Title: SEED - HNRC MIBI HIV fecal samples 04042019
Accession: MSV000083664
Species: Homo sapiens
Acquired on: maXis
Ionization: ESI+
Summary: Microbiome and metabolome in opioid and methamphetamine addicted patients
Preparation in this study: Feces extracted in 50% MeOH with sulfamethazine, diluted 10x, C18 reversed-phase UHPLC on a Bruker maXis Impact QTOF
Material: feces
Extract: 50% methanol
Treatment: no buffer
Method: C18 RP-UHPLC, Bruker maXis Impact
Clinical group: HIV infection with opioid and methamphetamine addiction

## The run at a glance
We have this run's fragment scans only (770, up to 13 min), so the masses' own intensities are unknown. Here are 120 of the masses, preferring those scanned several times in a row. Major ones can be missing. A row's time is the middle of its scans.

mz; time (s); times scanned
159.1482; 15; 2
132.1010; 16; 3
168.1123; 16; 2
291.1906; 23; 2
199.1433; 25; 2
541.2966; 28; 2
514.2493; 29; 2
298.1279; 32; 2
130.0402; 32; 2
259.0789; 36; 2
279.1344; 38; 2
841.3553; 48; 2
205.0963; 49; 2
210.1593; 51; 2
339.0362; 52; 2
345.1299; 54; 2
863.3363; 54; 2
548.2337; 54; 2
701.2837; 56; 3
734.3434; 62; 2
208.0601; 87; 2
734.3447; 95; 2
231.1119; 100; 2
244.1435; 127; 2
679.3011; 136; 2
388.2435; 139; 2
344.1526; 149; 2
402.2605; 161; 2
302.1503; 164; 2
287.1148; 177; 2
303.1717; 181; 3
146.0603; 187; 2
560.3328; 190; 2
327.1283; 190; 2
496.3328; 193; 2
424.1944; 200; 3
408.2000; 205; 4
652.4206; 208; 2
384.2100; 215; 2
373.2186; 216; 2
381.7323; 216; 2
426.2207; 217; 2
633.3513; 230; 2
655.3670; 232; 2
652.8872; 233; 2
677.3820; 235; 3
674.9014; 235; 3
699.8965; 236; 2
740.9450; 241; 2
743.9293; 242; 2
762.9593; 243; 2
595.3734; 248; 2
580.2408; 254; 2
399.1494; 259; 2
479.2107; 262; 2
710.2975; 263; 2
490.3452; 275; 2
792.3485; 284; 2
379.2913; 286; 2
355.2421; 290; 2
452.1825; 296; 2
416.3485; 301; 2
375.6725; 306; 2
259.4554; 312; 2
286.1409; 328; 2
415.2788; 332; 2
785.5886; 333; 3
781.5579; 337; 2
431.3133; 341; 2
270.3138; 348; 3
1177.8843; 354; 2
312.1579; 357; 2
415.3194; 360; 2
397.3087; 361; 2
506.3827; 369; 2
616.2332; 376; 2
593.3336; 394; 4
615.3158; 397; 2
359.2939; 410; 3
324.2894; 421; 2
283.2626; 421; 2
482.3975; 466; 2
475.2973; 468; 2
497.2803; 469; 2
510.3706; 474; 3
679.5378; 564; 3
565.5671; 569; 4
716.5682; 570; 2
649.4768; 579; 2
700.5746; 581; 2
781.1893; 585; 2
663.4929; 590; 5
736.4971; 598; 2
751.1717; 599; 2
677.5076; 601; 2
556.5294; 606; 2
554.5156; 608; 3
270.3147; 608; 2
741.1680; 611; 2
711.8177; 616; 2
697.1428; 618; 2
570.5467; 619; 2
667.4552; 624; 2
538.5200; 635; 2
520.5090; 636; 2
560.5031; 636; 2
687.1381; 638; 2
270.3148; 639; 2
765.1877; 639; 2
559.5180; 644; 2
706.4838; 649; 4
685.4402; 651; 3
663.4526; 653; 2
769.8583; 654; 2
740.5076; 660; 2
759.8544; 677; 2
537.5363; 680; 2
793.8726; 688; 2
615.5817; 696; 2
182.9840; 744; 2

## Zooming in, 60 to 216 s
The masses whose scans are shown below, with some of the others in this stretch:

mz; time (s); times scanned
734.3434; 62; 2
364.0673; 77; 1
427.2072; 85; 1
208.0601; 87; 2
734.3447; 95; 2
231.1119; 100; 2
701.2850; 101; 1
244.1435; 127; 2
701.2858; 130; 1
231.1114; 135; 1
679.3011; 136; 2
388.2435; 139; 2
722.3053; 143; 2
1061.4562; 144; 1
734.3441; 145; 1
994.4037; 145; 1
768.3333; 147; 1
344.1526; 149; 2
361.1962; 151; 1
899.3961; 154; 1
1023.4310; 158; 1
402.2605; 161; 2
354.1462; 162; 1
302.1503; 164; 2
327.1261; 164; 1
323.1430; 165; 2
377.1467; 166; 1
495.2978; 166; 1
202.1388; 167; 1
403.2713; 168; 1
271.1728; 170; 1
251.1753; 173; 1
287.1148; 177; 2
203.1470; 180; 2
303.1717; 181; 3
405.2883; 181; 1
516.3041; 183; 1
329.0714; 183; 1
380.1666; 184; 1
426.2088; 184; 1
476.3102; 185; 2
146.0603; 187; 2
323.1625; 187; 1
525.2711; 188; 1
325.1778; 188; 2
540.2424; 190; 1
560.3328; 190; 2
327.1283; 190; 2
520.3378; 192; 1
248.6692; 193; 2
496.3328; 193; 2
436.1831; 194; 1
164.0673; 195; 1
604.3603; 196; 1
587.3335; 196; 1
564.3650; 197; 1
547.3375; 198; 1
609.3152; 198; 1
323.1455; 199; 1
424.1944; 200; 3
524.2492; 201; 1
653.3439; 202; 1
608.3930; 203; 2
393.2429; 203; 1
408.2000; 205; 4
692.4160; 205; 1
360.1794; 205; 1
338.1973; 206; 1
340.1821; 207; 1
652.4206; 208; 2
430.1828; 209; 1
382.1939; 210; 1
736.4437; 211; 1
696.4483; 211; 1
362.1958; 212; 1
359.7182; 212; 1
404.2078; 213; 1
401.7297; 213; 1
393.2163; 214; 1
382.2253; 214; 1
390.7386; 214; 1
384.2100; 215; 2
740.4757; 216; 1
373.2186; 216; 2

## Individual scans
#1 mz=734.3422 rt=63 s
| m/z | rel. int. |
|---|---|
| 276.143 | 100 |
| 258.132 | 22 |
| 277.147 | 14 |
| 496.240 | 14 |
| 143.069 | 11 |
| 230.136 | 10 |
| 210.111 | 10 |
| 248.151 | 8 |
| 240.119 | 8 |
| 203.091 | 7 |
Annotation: Ion formula probably C30H56NO19+. Estimated probability 0.70.
Annotated peaks: 496.240 C21H38NO12+; 276.143 C12H22NO6+; 258.132 C12H20NO5+; 240.119 C12H18NO4+; 230.136 C11H20NO4+; 210.111 C11H16NO3+; 203.091 C9H15O5+; 143.069 C7H11O3+

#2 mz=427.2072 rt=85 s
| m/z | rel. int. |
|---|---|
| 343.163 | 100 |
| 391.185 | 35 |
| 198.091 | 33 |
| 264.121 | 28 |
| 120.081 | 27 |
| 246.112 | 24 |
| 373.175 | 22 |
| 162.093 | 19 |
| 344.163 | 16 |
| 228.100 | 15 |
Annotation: C20H31N2O8+; most likely C20H30N2O8 as [M+H]+. No structure assigned. Estimated probability 0.96. Class: Carboxylic acids and derivatives.
Chance of each structure for C20H30N2O8 [M+H]+: CC(C)C(NC(=O)C(Cc1ccccc1)NCC(=O)C(O)C(O)C(O)CO)C(=O)O (in silico), p=0.13; none of these, p=0.87
Annotated peaks: 391.185 C20H27N2O6+; 373.175 C20H25N2O5+; 343.163 C19H23N2O4+; 264.121 C14H18NO4+; 246.112 C14H16NO3+; 228.100 C14H14NO2+; 198.091 C13H12NO+; 120.081 C8H10N+

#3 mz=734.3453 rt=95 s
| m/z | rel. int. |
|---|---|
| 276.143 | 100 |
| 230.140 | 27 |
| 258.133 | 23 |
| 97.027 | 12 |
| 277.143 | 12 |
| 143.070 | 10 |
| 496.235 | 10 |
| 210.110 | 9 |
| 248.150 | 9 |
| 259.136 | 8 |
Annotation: Ion formula probably C30H56NO19+. Estimated probability 0.70.
Annotated peaks: 496.235 C21H38NO12+; 276.143 C12H22NO6+; 258.133 C12H20NO5+; 248.150 C11H22NO5+; 210.110 C11H16NO3+; 143.070 C7H11O3+; 97.027 C5H5O2+

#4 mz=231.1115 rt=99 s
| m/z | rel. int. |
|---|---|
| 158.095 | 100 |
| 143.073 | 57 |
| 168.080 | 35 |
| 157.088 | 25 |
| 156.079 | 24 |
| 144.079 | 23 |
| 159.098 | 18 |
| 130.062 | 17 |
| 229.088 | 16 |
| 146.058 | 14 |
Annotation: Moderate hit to Tetrahydroharman-3-carboxylic acid, CC1NC(C(=O)O)Cc2c1[nH]c1ccccc21; C13H14N2O2 as [M+H]+. The formula is firmer than the structure. Compound class: Alkaloids and derivatives > Harmala alkaloids.
Annotated peaks: 168.080 C12H10N+; 158.095 C11H12N+; 156.079 C11H10N+; 146.058 C9H8NO+; 144.079 C10H10N+

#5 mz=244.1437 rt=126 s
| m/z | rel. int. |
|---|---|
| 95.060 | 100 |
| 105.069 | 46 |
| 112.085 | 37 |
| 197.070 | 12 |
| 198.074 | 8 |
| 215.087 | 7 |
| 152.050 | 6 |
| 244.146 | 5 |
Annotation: C14H18N3O+; most likely C14H17N3O as [M+H]+. No structure assigned. Estimated probability 0.96. Class: Fatty Acyls.
Annotated peaks: 112.085 C5H10N3+; 105.069 C8H9+; 95.060 C5H7N2+

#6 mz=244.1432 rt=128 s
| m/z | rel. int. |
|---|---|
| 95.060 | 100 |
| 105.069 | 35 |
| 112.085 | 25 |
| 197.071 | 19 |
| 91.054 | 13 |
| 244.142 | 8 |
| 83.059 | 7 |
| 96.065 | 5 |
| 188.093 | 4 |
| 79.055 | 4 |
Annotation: C14H18N3O+; most likely C14H17N3O as [M+H]+. No structure assigned. Estimated probability 0.95. Class: Fatty Acyls.
Annotated peaks: 244.142 precursor; 112.085 C5H10N3+; 105.069 C8H9+; 95.060 C5H7N2+; 91.054 C7H7+; 83.059 C4H7N2+

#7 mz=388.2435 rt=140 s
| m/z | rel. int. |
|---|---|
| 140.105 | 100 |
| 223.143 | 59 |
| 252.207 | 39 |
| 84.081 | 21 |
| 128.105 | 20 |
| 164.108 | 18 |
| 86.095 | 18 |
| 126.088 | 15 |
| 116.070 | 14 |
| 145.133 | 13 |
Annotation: Small ions: 116.070 C5H10NO2+, 86.095 C5H12N+, 84.081 C5H10N+. Often a marker: 86.095 (leucine or isoleucine immonium), 84.081 (lysine or pipecolate immonium); isomers are possible.

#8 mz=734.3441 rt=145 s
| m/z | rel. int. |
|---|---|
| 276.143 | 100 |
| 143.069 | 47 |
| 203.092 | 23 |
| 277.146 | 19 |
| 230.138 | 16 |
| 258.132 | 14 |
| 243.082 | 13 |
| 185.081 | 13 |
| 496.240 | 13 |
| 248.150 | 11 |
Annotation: Ion formula probably C30H56NO19+. Estimated probability 0.70.
Annotated peaks: 496.240 C21H38NO12+; 276.143 C12H22NO6+; 258.132 C12H20NO5+; 248.150 C11H22NO5+; 243.082 C11H15O6+; 230.138 C11H20NO4+; 203.092 C9H15O5+; 185.081 C9H13O4+; 143.069 C7H11O3+

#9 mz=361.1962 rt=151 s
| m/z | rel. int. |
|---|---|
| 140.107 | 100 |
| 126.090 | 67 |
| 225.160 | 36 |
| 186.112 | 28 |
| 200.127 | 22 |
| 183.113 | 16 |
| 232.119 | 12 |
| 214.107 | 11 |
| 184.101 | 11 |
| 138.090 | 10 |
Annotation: No confident match or formula.

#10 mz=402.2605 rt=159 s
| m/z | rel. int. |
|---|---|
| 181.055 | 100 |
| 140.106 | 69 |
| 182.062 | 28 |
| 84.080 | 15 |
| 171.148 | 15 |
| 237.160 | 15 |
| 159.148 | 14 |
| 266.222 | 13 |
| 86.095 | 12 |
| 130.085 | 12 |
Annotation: Small ions: 86.095 C5H12N+, 84.080 C5H10N+. Often a marker: 84.080 (lysine or pipecolate immonium); isomers are possible.

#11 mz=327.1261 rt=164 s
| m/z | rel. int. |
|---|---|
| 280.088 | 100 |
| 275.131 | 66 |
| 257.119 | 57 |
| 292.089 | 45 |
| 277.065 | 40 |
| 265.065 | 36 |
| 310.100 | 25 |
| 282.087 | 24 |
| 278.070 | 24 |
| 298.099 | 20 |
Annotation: C19H20ClN2O+; most likely C19H19ClN2O as [M+H]+. No structure assigned. A better scan would help confirm this. Estimated probability 0.84.
Chance of each structure for C19H19ClN2O [M+H]+: OC1Cc2cccnc2C(=C2CCNCC2)c2ccc(Cl)cc21, p=0.15; OC1Cc2cc(Cl)ccc2C(=C2CCNCC2)c2ncccc21, p=0.12; none of these, p=0.73
Annotated peaks: 310.100 C19H17ClNO+; 298.099 C18H17ClNO+; 292.089 C19H15ClN+; 280.088 C18H15ClN+; 278.070 C18H13ClN+

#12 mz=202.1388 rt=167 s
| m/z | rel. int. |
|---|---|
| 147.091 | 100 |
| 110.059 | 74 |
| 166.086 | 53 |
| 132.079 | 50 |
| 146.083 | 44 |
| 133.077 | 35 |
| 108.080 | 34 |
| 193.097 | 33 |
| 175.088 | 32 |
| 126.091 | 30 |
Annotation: No annotation.

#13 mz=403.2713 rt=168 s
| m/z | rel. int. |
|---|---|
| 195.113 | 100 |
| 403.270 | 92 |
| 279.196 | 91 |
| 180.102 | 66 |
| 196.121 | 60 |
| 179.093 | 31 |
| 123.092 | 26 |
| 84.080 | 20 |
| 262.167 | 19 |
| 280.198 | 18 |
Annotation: Ranked ion formulas (unconfirmed): C19H39N4O3S+, score 0.30; C22H35N4O3+, score 0.08. Small ions: 123.092 C7H11N2+, 84.080 C5H10N+. Often a marker: 84.080 (lysine or pipecolate immonium); isomers are possible.

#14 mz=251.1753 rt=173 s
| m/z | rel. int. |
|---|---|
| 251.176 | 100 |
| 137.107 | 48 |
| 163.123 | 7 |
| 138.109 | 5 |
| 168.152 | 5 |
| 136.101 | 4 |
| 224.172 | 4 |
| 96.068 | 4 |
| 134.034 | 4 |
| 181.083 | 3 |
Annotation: Ion formula probably C14H23N2O2+. Estimated probability 0.87.
Annotated peaks: 251.176 precursor; 163.123 C10H15N2+; 137.107 C8H13N2+

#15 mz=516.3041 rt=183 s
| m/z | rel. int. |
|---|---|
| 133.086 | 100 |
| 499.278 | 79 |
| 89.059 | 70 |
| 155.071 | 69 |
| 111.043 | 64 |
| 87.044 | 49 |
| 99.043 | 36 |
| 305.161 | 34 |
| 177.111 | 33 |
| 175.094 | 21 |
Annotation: Ion formula C22H46NO12+; adduct and structure open. Estimated probability 0.92.
Annotated peaks: 177.111 C8H17O4+; 175.094 C8H15O4+; 133.086 C6H13O3+; 111.043 C6H7O2+; 99.043 C5H7O2+; 89.059 C4H9O2+; 87.044 C4H7O2+

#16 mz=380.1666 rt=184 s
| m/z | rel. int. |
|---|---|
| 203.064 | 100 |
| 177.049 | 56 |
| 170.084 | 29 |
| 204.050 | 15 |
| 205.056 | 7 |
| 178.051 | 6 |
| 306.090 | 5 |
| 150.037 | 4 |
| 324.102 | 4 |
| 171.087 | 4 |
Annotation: No annotation.

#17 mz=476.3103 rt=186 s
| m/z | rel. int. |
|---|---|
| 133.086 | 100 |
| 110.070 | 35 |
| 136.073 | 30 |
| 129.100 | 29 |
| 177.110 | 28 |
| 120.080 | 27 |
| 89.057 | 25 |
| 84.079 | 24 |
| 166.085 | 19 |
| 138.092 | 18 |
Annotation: Ion formula probably C20H46NO11+. A better scan would help confirm this. Estimated probability 0.88.
Annotated peaks: 177.110 C8H17O4+; 166.085 C9H12NO2+; 133.086 C6H13O3+; 89.057 C4H9O2+

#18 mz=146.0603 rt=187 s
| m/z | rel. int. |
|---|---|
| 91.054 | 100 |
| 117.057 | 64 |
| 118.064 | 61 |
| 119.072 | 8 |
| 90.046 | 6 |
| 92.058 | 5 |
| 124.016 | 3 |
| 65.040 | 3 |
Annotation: Ion formula C9H8NO+; adduct and structure open. Estimated probability 0.91. Class: Indoles and derivatives.
Annotated peaks: 118.064 C8H8N+; 91.054 C7H7+

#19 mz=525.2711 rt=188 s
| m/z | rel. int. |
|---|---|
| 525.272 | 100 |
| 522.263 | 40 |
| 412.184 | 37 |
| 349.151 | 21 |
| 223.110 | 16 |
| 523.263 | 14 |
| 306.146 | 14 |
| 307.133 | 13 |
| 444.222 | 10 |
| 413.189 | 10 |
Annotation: Unassigned.

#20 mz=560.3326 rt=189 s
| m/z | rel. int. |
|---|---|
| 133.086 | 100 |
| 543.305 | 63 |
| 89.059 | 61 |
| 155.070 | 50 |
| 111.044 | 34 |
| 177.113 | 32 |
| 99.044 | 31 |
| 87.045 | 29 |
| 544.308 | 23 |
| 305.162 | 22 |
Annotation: Ion formula C24H50NO13+; adduct and structure open. Estimated probability 0.99.
Annotated peaks: 155.070 C8H11O3+; 133.086 C6H13O3+; 111.044 C6H7O2+; 99.044 C5H7O2+; 89.059 C4H9O2+; 87.045 C4H7O2+

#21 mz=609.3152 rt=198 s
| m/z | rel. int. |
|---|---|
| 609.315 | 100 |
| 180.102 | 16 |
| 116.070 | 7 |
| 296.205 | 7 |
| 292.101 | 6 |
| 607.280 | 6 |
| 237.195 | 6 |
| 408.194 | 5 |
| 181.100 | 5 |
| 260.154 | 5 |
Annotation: Small ions: 116.070 C5H10NO2+.

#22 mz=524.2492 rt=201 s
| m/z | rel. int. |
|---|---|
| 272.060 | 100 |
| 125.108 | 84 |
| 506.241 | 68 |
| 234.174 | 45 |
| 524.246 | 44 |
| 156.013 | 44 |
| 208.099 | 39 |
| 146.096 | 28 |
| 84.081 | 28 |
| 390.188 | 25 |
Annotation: Small ions: 146.096 C10H12N+, 125.108 C7H13N2+, 84.081 C5H10N+. Often a marker: 84.081 (lysine or pipecolate immonium); isomers are possible.

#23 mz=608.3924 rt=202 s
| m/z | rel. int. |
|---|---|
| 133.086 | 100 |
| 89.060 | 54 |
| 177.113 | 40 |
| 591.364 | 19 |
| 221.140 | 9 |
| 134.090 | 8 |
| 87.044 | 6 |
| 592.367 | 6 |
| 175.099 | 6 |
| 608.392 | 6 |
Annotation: Losses from the precursor: NH3 to 591.364. Small ions: 89.060 C4H9O2+, 87.044 C4H7O2+. Often a marker: 89.060 (polyethylene glycol unit); isomers are possible.

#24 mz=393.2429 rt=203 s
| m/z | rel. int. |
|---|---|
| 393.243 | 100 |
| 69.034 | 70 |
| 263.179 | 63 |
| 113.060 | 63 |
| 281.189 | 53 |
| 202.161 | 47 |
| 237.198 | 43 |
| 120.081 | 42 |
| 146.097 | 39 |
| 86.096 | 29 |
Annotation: Small ions: 113.060 C6H9O2+, 86.096 C5H12N+. Often a marker: 86.096 (leucine or isoleucine immonium); isomers are possible.

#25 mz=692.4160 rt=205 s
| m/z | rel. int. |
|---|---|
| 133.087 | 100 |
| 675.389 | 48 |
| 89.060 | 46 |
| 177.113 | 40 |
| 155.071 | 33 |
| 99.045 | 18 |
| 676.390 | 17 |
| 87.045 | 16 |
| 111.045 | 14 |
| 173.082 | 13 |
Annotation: Ranked ion formulas (unconfirmed): C34H62NO13+, score 0.15. Losses from the precursor: NH3 to 675.389. Small ions: 111.045 C6H7O2+, 89.060 C4H9O2+, 87.045 C4H7O2+. Often a marker: 89.060 (polyethylene glycol unit); isomers are possible.

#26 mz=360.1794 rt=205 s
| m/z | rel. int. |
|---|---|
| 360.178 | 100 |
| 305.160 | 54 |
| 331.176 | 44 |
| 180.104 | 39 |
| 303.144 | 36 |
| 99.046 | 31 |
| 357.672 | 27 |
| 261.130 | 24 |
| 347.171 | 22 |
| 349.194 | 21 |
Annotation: Unassigned.

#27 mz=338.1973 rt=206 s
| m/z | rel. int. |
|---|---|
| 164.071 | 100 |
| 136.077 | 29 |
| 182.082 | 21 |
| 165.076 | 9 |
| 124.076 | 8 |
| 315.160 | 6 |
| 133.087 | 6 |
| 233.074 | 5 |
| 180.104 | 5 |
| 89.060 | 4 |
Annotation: Ranked ion formulas (unconfirmed): C15H32NO5S+, score 0.12.

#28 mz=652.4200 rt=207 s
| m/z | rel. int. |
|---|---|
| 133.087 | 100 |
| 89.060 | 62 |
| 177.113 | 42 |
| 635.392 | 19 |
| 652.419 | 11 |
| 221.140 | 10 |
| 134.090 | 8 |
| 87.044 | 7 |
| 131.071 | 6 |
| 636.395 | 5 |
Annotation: Ion formula probably C32H62NO12+. This spectrum alone may not be enough to confirm it. Estimated probability 0.68.
Annotated peaks: 652.419 precursor; 635.392 C32H59O12+; 133.087 C6H13O3+; 89.060 C4H9O2+; 87.044 C4H7O2+

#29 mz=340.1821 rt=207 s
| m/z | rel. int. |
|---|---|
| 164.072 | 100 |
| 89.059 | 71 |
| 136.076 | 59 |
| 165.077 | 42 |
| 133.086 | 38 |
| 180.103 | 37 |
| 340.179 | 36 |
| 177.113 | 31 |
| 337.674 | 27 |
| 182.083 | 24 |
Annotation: Small ions: 89.059 C4H9O2+. Often a marker: 89.059 (polyethylene glycol unit); isomers are possible.

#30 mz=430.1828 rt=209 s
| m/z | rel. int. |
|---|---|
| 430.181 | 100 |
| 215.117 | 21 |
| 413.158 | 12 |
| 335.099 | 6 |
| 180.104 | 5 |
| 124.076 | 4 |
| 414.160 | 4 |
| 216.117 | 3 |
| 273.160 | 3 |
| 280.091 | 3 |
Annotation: Ranked ion formulas (unconfirmed): C19H32N3O4S2+, score 0.25. Losses from the precursor: NH3 to 413.158.

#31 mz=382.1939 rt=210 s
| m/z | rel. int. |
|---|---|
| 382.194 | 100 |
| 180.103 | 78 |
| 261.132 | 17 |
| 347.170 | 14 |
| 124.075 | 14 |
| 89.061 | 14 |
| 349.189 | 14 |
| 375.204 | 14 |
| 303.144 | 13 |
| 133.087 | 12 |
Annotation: Small ions: 89.061 C4H9O2+. Often a marker: 89.061 (polyethylene glycol unit); isomers are possible.

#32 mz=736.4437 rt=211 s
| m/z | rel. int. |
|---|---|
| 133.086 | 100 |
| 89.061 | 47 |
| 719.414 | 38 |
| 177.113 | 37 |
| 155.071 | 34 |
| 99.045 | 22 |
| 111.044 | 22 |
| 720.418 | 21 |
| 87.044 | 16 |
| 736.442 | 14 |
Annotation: Losses from the precursor: NH3 to 719.414. Small ions: 89.061 C4H9O2+, 87.044 C4H7O2+. Often a marker: 89.061 (polyethylene glycol unit); isomers are possible.

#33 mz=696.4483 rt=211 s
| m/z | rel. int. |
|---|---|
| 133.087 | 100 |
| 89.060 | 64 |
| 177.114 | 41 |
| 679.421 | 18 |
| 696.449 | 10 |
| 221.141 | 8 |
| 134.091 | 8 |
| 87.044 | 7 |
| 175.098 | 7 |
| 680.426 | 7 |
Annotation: Losses from the precursor: NH3 to 679.421. Small ions: 89.060 C4H9O2+, 87.044 C4H7O2+. Often a marker: 89.060 (polyethylene glycol unit); isomers are possible.

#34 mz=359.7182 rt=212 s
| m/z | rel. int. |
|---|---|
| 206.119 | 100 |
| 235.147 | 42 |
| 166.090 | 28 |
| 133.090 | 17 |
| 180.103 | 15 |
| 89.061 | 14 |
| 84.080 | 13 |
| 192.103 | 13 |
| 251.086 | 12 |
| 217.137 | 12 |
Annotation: Small ions: 84.080 C5H10N+.

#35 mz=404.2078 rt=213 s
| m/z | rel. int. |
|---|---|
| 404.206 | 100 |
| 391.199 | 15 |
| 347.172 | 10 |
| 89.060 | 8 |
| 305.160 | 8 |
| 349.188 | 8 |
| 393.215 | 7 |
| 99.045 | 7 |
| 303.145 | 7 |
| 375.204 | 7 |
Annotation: Ranked ion formulas (unconfirmed): C22H30NO6+, score 0.19. Small ions: 99.045 C5H7O2+, 89.060 C4H9O2+. Often a marker: 89.060 (polyethylene glycol unit); isomers are possible.

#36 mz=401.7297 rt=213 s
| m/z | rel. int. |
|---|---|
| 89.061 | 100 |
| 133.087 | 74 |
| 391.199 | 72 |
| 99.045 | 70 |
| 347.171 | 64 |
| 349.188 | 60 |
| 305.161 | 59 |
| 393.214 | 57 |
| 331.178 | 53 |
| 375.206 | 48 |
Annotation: Small ions: 99.045 C5H7O2+, 89.061 C4H9O2+. Often a marker: 89.061 (polyethylene glycol unit); isomers are possible.

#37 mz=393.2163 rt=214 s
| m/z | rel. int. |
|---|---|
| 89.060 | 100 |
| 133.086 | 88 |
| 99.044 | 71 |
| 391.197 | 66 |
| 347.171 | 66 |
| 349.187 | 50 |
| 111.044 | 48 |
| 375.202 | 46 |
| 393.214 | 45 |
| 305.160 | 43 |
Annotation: Losses from the precursor: H2O to 375.202, C2H6O to 347.171. Small ions: 89.060 C4H9O2+. Often a marker: 89.060 (polyethylene glycol unit); isomers are possible.

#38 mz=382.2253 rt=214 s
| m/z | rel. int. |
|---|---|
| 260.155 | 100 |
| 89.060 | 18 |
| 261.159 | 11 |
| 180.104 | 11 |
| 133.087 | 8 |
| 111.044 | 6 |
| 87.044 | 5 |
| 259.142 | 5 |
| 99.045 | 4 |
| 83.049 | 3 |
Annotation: Ion formula probably C20H32NO6+. A better scan would help confirm this. Some main peaks are unassigned, so the spectrum may be mixed.

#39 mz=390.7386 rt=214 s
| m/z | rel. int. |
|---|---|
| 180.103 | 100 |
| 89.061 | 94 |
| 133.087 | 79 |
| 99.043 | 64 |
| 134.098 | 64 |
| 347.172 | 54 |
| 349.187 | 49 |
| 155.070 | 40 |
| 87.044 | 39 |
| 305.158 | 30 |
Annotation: Small ions: 87.044 C4H7O2+.

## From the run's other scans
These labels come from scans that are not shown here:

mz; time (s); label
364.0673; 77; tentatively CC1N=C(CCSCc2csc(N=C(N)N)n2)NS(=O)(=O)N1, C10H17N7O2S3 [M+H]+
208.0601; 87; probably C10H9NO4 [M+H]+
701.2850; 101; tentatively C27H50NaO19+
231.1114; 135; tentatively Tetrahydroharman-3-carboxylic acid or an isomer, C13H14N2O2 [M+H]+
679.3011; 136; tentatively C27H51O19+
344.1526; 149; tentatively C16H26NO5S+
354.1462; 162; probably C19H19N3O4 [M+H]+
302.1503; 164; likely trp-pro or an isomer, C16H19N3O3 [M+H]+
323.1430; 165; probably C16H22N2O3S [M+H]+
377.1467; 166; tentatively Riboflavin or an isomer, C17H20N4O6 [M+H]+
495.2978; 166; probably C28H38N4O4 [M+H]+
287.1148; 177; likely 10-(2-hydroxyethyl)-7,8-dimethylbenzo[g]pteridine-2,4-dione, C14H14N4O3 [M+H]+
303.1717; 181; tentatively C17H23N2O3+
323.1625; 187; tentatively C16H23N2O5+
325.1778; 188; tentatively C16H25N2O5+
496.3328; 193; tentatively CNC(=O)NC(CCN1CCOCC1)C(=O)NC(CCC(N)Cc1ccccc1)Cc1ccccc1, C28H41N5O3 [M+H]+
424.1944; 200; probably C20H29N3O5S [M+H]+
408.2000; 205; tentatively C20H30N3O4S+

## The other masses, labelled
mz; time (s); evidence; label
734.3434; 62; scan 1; tentatively C30H56NO19+
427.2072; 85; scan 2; probably C20H30N2O8 [M+H]+
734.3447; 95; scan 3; tentatively C30H56NO19+
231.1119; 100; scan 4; tentatively Tetrahydroharman-3-carboxylic acid or an isomer, C13H14N2O2 [M+H]+
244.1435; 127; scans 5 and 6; probably C14H17N3O [M+H]+
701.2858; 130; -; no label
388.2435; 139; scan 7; no label
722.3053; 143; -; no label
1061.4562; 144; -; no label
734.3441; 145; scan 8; tentatively C30H56NO19+
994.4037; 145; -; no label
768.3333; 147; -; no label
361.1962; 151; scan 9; no label
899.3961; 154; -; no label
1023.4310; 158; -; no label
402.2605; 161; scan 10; no label
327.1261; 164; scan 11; probably C19H19ClN2O [M+H]+
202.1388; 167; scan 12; no label
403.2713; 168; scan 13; no label
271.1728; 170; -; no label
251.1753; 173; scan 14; tentatively C14H23N2O2+
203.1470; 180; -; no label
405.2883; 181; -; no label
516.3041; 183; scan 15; C22H46NO12+, in a PEG-type series, so probably a contaminant
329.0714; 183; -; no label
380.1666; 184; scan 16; no label
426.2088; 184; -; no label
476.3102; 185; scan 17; tentatively C20H46NO11+
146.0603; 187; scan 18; C9H8NO+
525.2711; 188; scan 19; no label
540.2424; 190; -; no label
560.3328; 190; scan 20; C24H50NO13+, in a PEG-type series, so probably a contaminant
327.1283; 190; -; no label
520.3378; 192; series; likely a PEG-type polymer or detergent, one of a series with steps of C2H4O
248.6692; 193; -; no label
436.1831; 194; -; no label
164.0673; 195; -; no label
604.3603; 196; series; likely a PEG-type polymer or detergent, one of a series with steps of C2H4O
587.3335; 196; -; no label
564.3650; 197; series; likely a PEG-type polymer or detergent, one of a series with steps of C2H4O
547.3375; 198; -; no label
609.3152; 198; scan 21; no label
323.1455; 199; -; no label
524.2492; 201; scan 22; no label
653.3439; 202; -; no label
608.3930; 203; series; likely a PEG-type polymer or detergent, one of a series with steps of C2H4O
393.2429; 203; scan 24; no label
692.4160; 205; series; likely a PEG-type polymer or detergent, one of a series with steps of C2H4O
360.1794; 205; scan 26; no label
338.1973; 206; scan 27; no label
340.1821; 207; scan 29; no label
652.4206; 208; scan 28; tentatively C32H62NO12+, in a PEG-type series, so probably a contaminant
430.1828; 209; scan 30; no label
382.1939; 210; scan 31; no label
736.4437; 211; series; likely a PEG-type polymer or detergent, one of a series with steps of C2H4O
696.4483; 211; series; likely a PEG-type polymer or detergent, one of a series with steps of C2H4O
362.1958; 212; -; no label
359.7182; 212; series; likely a PEG-type polymer or detergent, one of a series with steps of C2H4O
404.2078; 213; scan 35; no label
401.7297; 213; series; likely a PEG-type polymer or detergent, one of a series with steps of C2H4O
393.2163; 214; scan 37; no label
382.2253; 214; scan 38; tentatively C20H32NO6+ (the spectrum may be mixed)
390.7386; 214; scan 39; no label
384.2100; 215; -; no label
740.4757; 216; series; likely a PEG-type polymer or detergent, one of a series with steps of C2H4O
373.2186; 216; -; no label